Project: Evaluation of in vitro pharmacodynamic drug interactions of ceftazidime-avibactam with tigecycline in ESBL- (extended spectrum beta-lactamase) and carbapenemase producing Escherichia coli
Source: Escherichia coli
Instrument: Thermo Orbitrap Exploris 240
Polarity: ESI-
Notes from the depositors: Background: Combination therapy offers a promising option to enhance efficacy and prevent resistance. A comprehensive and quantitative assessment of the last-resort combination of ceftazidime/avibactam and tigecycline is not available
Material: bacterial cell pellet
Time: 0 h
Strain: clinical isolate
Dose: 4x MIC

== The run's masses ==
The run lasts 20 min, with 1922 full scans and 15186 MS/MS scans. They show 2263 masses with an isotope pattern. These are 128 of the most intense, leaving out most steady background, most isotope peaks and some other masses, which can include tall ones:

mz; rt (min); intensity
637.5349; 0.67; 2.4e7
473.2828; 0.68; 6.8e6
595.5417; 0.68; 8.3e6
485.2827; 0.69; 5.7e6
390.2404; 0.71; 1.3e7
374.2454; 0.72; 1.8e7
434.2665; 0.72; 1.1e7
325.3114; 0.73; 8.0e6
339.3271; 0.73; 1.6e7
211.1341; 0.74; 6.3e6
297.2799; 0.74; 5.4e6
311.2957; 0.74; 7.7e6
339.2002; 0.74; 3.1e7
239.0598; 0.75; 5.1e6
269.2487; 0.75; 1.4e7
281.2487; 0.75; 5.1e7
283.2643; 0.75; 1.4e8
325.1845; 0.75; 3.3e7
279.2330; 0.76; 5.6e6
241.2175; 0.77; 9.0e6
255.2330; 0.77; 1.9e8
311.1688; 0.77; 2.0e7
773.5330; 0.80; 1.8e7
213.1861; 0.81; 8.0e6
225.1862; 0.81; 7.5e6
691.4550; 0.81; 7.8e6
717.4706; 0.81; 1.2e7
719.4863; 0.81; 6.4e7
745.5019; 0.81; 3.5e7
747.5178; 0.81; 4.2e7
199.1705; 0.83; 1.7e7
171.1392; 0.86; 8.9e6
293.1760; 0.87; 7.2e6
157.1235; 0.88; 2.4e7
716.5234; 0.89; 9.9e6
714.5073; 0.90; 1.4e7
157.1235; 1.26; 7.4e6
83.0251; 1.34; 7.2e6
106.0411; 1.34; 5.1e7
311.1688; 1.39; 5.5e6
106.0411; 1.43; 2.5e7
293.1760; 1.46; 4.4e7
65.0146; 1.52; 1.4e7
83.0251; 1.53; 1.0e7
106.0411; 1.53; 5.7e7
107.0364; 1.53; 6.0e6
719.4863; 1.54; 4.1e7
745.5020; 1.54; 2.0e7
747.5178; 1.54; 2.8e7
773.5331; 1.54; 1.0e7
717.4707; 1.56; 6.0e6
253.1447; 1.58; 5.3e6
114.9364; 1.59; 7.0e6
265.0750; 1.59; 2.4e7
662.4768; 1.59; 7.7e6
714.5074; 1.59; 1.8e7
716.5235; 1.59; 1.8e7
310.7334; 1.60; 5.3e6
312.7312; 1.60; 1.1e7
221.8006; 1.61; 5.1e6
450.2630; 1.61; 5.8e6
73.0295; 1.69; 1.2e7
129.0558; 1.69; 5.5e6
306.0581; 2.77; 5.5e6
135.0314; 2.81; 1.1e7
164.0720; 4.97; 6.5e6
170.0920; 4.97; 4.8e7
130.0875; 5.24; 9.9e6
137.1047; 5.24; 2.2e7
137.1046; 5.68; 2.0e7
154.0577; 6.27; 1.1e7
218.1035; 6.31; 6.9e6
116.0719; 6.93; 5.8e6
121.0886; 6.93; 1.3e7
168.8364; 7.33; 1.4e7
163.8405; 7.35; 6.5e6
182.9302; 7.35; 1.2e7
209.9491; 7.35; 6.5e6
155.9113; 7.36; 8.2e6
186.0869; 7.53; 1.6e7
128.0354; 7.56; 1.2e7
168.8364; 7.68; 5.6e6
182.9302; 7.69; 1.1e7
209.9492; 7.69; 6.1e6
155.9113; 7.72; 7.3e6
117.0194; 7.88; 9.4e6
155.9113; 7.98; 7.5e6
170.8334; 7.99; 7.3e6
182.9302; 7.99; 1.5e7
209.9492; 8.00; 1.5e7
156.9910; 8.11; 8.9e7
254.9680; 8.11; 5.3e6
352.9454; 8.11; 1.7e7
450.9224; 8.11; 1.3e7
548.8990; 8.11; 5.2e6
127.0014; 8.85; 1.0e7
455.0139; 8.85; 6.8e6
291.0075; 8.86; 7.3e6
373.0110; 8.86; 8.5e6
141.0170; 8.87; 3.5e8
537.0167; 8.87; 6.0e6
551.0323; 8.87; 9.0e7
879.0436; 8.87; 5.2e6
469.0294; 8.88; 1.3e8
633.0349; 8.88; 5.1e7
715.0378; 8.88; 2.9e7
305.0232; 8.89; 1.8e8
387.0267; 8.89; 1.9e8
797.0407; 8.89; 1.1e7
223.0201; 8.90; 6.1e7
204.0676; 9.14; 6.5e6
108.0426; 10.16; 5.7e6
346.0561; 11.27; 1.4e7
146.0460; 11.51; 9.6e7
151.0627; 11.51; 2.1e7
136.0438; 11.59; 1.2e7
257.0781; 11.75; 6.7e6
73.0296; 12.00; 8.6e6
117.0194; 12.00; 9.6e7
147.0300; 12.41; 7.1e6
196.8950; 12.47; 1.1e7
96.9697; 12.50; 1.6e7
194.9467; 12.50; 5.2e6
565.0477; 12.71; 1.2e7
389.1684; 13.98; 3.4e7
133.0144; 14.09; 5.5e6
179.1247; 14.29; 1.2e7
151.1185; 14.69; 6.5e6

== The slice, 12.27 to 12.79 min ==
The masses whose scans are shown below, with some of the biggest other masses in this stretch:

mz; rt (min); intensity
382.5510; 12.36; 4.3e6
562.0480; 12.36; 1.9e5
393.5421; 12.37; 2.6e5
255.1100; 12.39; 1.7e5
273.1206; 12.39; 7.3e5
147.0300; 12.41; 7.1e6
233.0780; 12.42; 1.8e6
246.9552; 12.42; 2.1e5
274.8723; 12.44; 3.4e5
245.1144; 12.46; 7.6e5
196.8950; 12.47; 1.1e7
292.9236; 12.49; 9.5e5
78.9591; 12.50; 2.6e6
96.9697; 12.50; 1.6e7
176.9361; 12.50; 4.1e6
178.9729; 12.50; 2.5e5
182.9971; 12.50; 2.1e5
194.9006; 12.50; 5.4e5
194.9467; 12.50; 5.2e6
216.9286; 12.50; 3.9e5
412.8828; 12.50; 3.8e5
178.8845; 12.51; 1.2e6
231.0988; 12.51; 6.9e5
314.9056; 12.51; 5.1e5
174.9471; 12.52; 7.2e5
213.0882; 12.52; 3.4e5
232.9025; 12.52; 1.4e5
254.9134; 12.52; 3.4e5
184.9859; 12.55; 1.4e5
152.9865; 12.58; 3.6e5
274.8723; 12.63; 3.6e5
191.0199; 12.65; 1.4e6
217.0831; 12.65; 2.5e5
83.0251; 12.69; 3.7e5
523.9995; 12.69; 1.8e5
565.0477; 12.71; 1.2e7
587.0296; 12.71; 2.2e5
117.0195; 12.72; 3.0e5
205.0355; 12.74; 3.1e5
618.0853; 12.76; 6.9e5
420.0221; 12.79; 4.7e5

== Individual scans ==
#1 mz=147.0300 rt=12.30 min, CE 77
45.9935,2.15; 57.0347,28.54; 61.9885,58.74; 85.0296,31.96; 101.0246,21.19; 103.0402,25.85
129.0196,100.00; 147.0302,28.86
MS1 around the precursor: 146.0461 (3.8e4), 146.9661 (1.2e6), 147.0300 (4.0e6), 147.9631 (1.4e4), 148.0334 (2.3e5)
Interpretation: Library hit: 2-Hydroxyglutaric acid; C5H8O5; [M-H]-; O=C(O)CCC(O)C(=O)O. Belongs to Organic acids and derivatives / Hydroxy acids and derivatives.
Peak formulas, by exact mass: 57.0347: C3H5O- (loss of C2H2O4); 85.0296: C4H5O2- (loss of CH2O3); 101.0246: C4H5O3- (loss of CH2O2); 103.0402: C4H7O3- (loss of CO2); 129.0196: C5H5O4- (loss of H2O); 147.0302: C5H7O5- (precursor)

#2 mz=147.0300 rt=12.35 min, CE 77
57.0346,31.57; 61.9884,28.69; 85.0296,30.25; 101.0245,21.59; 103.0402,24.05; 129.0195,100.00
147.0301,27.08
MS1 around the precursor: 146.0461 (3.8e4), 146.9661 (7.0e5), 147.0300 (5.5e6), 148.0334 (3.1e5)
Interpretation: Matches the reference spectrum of 2-Hydroxyglutaric acid. Formula C5H8O5, ion [M-H]-, structure O=C(O)CCC(O)C(=O)O.
Peak formulas, by exact mass: 57.0346: C3H5O- (loss of C2H2O4); 85.0296: C4H5O2- (loss of CH2O3); 101.0245: C4H5O3- (loss of CH2O2); 103.0402: C4H7O3- (loss of CO2); 129.0195: C5H5O4- (loss of H2O); 147.0301: C5H7O5- (precursor)

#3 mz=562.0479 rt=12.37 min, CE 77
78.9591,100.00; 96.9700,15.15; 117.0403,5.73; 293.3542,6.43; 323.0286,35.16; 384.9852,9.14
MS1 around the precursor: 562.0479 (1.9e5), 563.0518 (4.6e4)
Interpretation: Ion C15H22N3O16P2-, likely [M-H]- of C15H23N3O16P2; structure open. Class: Pyrimidine nucleotides.
Peak formulas, by exact mass: 78.9591: O3P-; 96.9700: H2O4P-; 323.0286: C9H12N2O9P-; 384.9852: C9H11N2O11P2-
Structure candidates for C15H23N3O16P2 [M-H]-, most likely first: UDP-4-deoxy-4-formamido-arabinopyranose, O=CNC1COC(OP(=O)(O)OP(=O)(O)OCC2OC(n3ccc(=O)[nH]c3=O)C(O)C2O)C(O)C1O 0.15; other 0.85

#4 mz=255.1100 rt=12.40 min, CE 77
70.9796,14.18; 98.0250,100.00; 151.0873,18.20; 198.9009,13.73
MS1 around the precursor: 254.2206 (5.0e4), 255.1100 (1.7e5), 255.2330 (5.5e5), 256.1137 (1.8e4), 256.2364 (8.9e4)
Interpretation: The ion is C10H15N4O4-.
Peak formulas, by exact mass: 98.0250: C4H4NO2-; 151.0873: C8H11N2O-

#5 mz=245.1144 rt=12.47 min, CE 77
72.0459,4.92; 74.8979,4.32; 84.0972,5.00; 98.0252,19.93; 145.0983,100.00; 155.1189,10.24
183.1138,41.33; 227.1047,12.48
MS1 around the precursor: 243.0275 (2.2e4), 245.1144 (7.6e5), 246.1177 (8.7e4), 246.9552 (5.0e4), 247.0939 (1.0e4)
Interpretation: Ion C10H17N2O5-, likely [M-H]- of C10H18N2O5; structure open. Class: Carboxylic acids and derivatives.
Peak formulas, by exact mass: 72.0459: C3H6NO-; 98.0252: C4H4NO2-; 145.0983: C6H13N2O2-; 155.1189: C8H15N2O- (loss of C2H2O4); 183.1138: C9H15N2O2- (loss of CH2O3); 227.1047: C10H15N2O4- (loss of H2O)
Structure candidates for C10H18N2O5 [M-H]-, most likely first: 6-amino-2-(3-carboxypropanoylamino)hexanoic acid, NCCCCC(NC(=O)CCC(=O)O)C(=O)O 0.35; other 0.65

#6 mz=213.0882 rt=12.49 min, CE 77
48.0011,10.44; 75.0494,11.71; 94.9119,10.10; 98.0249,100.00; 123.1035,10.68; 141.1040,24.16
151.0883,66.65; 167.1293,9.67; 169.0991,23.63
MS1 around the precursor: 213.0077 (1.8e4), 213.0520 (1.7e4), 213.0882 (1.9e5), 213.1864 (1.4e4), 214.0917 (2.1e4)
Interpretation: Ion C9H13N2O4-, likely [M-H]- of C9H14N2O4; structure open. Class: Carboxylic acids and derivatives.
Peak formulas, by exact mass: 48.0011: C4-•; 98.0249: C4H4NO2-; 141.1040: C7H13N2O- (loss of C2O3); 151.0883: C8H11N2O- (loss of CH2O3); 169.0991: C8H13N2O2- (loss of CO2)
Structure candidates for C9H14N2O4 [M-H]-, most likely first: 5-amino-2-(2,5-dioxopyrrolidin-1-yl)pentanoic acid, NCCCC(C(=O)O)N1C(=O)CCC1=O 0.29; 4-oxo-4-[(2-oxopiperidin-3-yl)amino]butanoic acid, O=C(O)CCC(=O)NC1CCCNC1=O 0.16; 5-amino-2-[[(E)-4-oxobut-2-enoyl]amino]pentanoic acid, NCCCC(NC(=O)C=CC=O)C(=O)O 0.05; other 0.50

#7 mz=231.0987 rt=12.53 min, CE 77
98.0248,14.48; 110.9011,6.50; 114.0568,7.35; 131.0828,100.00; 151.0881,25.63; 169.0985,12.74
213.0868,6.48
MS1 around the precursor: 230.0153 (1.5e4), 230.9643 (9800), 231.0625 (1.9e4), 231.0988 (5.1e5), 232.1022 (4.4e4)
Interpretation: [M-H]- of C9H16N2O5; best candidate, uncertain: N2-Succinyl-ornithine, NCCCC(NC(=O)CCC(=O)O)C(=O)O. Class: Carboxylic acids and derivatives.
Peak formulas, by exact mass: 98.0248: C4H4NO2-; 114.0568: C5H8NO2-; 131.0828: C5H11N2O2-; 151.0881: C8H11N2O- (loss of CH4O4); 169.0985: C8H13N2O2- (loss of CH2O3)
Structure candidates for C9H16N2O5 [M-H]-, most likely first: N2-Succinyl-ornithine, NCCCC(NC(=O)CCC(=O)O)C(=O)O 0.60; other 0.40

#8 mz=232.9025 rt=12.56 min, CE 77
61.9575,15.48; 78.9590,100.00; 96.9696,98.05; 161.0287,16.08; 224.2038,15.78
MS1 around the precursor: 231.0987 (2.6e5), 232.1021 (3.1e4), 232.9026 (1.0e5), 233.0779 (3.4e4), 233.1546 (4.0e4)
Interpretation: Reads as inorganic or metal-containing ion.

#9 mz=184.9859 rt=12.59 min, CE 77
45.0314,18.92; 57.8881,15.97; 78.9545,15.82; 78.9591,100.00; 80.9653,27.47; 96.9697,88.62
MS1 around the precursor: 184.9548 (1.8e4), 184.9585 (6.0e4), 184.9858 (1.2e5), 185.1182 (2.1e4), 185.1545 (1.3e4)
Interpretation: Ion C3H6O7P-, likely [M-H]- of C3H7O7P; structure open.
Peak formulas, by exact mass: 78.9591: O3P-; 96.9697: H2O4P- (loss of C3H4O3)
Structure candidates for C3H7O7P [M-H]-, most likely first: 3-phosphoglyceric acid, O=C(O)C(O)COP(=O)(O)O 0.11; 2-phosphoglyceric acid, O=C(O)C(CO)OP(=O)(O)O 0.11; other 0.78

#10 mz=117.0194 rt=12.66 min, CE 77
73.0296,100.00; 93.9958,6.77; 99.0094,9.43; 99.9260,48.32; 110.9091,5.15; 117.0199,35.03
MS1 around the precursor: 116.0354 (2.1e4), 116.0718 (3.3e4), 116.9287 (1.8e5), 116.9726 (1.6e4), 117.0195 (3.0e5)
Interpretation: The ion is C4H5O4-.
Peak formulas, by exact mass: 73.0296: C3H5O2- (loss of CO2); 99.0094: C4H3O3- (loss of H2O); 117.0199: C4H5O4- (precursor)

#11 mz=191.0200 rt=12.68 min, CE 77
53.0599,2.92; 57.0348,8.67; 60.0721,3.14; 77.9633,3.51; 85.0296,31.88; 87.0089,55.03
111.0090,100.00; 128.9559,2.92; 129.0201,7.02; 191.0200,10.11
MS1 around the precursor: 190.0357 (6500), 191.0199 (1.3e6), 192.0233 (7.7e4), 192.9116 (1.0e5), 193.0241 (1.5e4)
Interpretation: [M-H]- of Citric acid (C6H8O7); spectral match. O=C(O)CC(O)(CC(=O)O)C(=O)O.
Peak formulas, by exact mass: 57.0348: C3H5O-; 85.0296: C4H5O2-; 87.0089: C3H3O3-; 111.0090: C5H3O3- (loss of CH4O4); 129.0201: C5H5O4- (loss of CH2O3); 191.0200: C6H7O7- (precursor)

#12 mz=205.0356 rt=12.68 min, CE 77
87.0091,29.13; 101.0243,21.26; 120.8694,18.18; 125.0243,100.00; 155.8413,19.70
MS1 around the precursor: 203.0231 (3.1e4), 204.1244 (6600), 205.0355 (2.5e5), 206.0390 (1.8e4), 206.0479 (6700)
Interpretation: Ion C7H9O7-, likely [M-H]- of C7H10O7; structure open.
Peak formulas, by exact mass: 87.0091: C3H3O3-; 101.0243: C4H5O3-; 125.0243: C6H5O3- (loss of CH4O4)
Structure candidates for C7H10O7 [M-H]-, most likely first: 2-methylcitrate, CC(C(=O)O)C(O)(CC(=O)O)C(=O)O 0.47; Homocitric acid, O=C(O)CCC(O)(CC(=O)O)C(=O)O 0.34; other 0.19

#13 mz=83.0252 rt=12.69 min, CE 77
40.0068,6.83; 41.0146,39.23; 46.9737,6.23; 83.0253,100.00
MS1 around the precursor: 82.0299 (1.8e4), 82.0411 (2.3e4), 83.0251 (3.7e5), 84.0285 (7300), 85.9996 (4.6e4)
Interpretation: The ion is C3H3N2O-.

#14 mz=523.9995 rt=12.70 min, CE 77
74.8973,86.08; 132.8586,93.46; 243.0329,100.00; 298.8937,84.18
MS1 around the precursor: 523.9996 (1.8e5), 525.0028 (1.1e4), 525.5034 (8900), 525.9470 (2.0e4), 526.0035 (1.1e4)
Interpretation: Reads as inorganic or metal-containing ion.

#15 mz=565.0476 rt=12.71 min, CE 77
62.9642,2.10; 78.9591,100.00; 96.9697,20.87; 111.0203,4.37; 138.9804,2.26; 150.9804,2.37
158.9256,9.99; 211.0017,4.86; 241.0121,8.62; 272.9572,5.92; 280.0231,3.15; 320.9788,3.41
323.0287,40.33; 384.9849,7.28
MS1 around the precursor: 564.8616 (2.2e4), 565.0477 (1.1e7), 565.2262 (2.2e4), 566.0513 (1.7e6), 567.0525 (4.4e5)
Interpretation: Uridine diphosphate glucose, C15H24N2O17P2, [M-H]-, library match (level 2). SMILES O=c1ccn(C2OC(COP(=O)(O)OP(=O)(O)OC3OC(CO)C(O)C(O)C3O)C(O)C2O)c(=O)[nH]1 Stereochemistry is not determined. Compound class: Nucleosides, nucleotides, and analogues > Pyrimidine nucleotides.
Peak formulas, by exact mass: 78.9591: O3P-; 96.9697: H2O4P-; 111.0203: C4H3N2O2-; 138.9804: C2H4O5P-; 150.9804: C3H4O5P-; 211.0017: C5H8O7P-; 241.0121: C6H10O8P-; 272.9572: C5H7O9P2-; 280.0231: C8H11NO8P-; 320.9788: C6H11O11P2-; 323.0287: C9H12N2O9P-; 384.9849: C9H11N2O11P2-

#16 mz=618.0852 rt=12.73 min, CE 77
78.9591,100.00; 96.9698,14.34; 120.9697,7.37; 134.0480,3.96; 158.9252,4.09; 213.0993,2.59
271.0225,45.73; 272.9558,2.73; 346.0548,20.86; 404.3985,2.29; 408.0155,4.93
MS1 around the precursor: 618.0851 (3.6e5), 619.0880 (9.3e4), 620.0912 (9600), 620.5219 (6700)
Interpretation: The ion is C17H26N5O16P2-. Class: Purine nucleotides.
Peak formulas, by exact mass: 78.9591: O3P-; 96.9698: H2O4P-; 120.9697: C2H2O4P-; 408.0155: C15H12N3O7P2-

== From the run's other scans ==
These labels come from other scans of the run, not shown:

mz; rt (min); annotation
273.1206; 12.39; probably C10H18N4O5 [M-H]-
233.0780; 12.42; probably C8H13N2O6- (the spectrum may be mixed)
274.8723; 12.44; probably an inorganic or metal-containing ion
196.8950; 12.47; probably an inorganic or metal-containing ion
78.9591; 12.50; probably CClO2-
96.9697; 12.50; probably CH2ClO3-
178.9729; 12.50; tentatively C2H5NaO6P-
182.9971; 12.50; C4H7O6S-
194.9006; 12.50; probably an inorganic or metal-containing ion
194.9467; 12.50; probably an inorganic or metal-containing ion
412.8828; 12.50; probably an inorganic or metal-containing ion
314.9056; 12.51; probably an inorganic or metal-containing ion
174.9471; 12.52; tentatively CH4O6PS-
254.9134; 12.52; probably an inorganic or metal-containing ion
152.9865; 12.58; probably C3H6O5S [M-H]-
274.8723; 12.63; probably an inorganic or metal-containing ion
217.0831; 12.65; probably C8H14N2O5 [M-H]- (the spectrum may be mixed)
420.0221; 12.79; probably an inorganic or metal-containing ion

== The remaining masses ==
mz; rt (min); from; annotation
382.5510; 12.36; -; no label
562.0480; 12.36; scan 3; probably C15H23N3O16P2 [M-H]-
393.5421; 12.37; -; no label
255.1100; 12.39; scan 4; C10H15N4O4-
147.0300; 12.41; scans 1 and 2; putatively 2-Hydroxyglutaric acid, C5H8O5 [M-H]-
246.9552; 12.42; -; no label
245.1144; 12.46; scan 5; probably C10H18N2O5 [M-H]-
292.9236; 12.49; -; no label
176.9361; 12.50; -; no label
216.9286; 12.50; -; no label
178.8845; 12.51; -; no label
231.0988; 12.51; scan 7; tentatively N2-Succinyl-ornithine, C9H16N2O5 [M-H]-
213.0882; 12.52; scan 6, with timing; probably [M-H-H2O]- of the molecule that gives 231.0988 (tentatively N2-Succinyl-ornithine)
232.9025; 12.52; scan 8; probably an inorganic or metal-containing ion
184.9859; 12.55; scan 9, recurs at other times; probably C3H7O7P [M-H]- (perhaps background, or a peak's tail)
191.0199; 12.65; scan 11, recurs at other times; putatively Citric acid, C6H8O7 [M-H]- (perhaps background, or a peak's tail)
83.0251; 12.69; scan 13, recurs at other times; C3H3N2O- (perhaps background, or a peak's tail)
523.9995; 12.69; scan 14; probably an inorganic or metal-containing ion
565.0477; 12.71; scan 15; putatively Uridine diphosphate glucose or an isomer, C15H24N2O17P2 [M-H]-
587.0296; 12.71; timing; probably [M+Na-2H]- of the molecule that gives 565.0477 (putatively Uridine diphosphate glucose or an isomer)
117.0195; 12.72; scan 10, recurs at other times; C4H5O4- (perhaps background, or a peak's tail)
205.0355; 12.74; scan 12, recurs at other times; probably C7H10O7 [M-H]- (perhaps background, or a peak's tail)
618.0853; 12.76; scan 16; C17H26N5O16P2-

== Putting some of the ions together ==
- At 12.51 min, 2 masses probably come from one molecule, tentatively N2-Succinyl-ornithine (C9H16N2O5): 231.0988 [M-H]- and 213.0882 [M-H-H2O]-.
- At 12.71 min, 2 masses probably come from one molecule, putatively Uridine diphosphate glucose or an isomer (C15H24N2O17P2): 565.0477 [M-H]- and 587.0296 [M+Na-2H]-.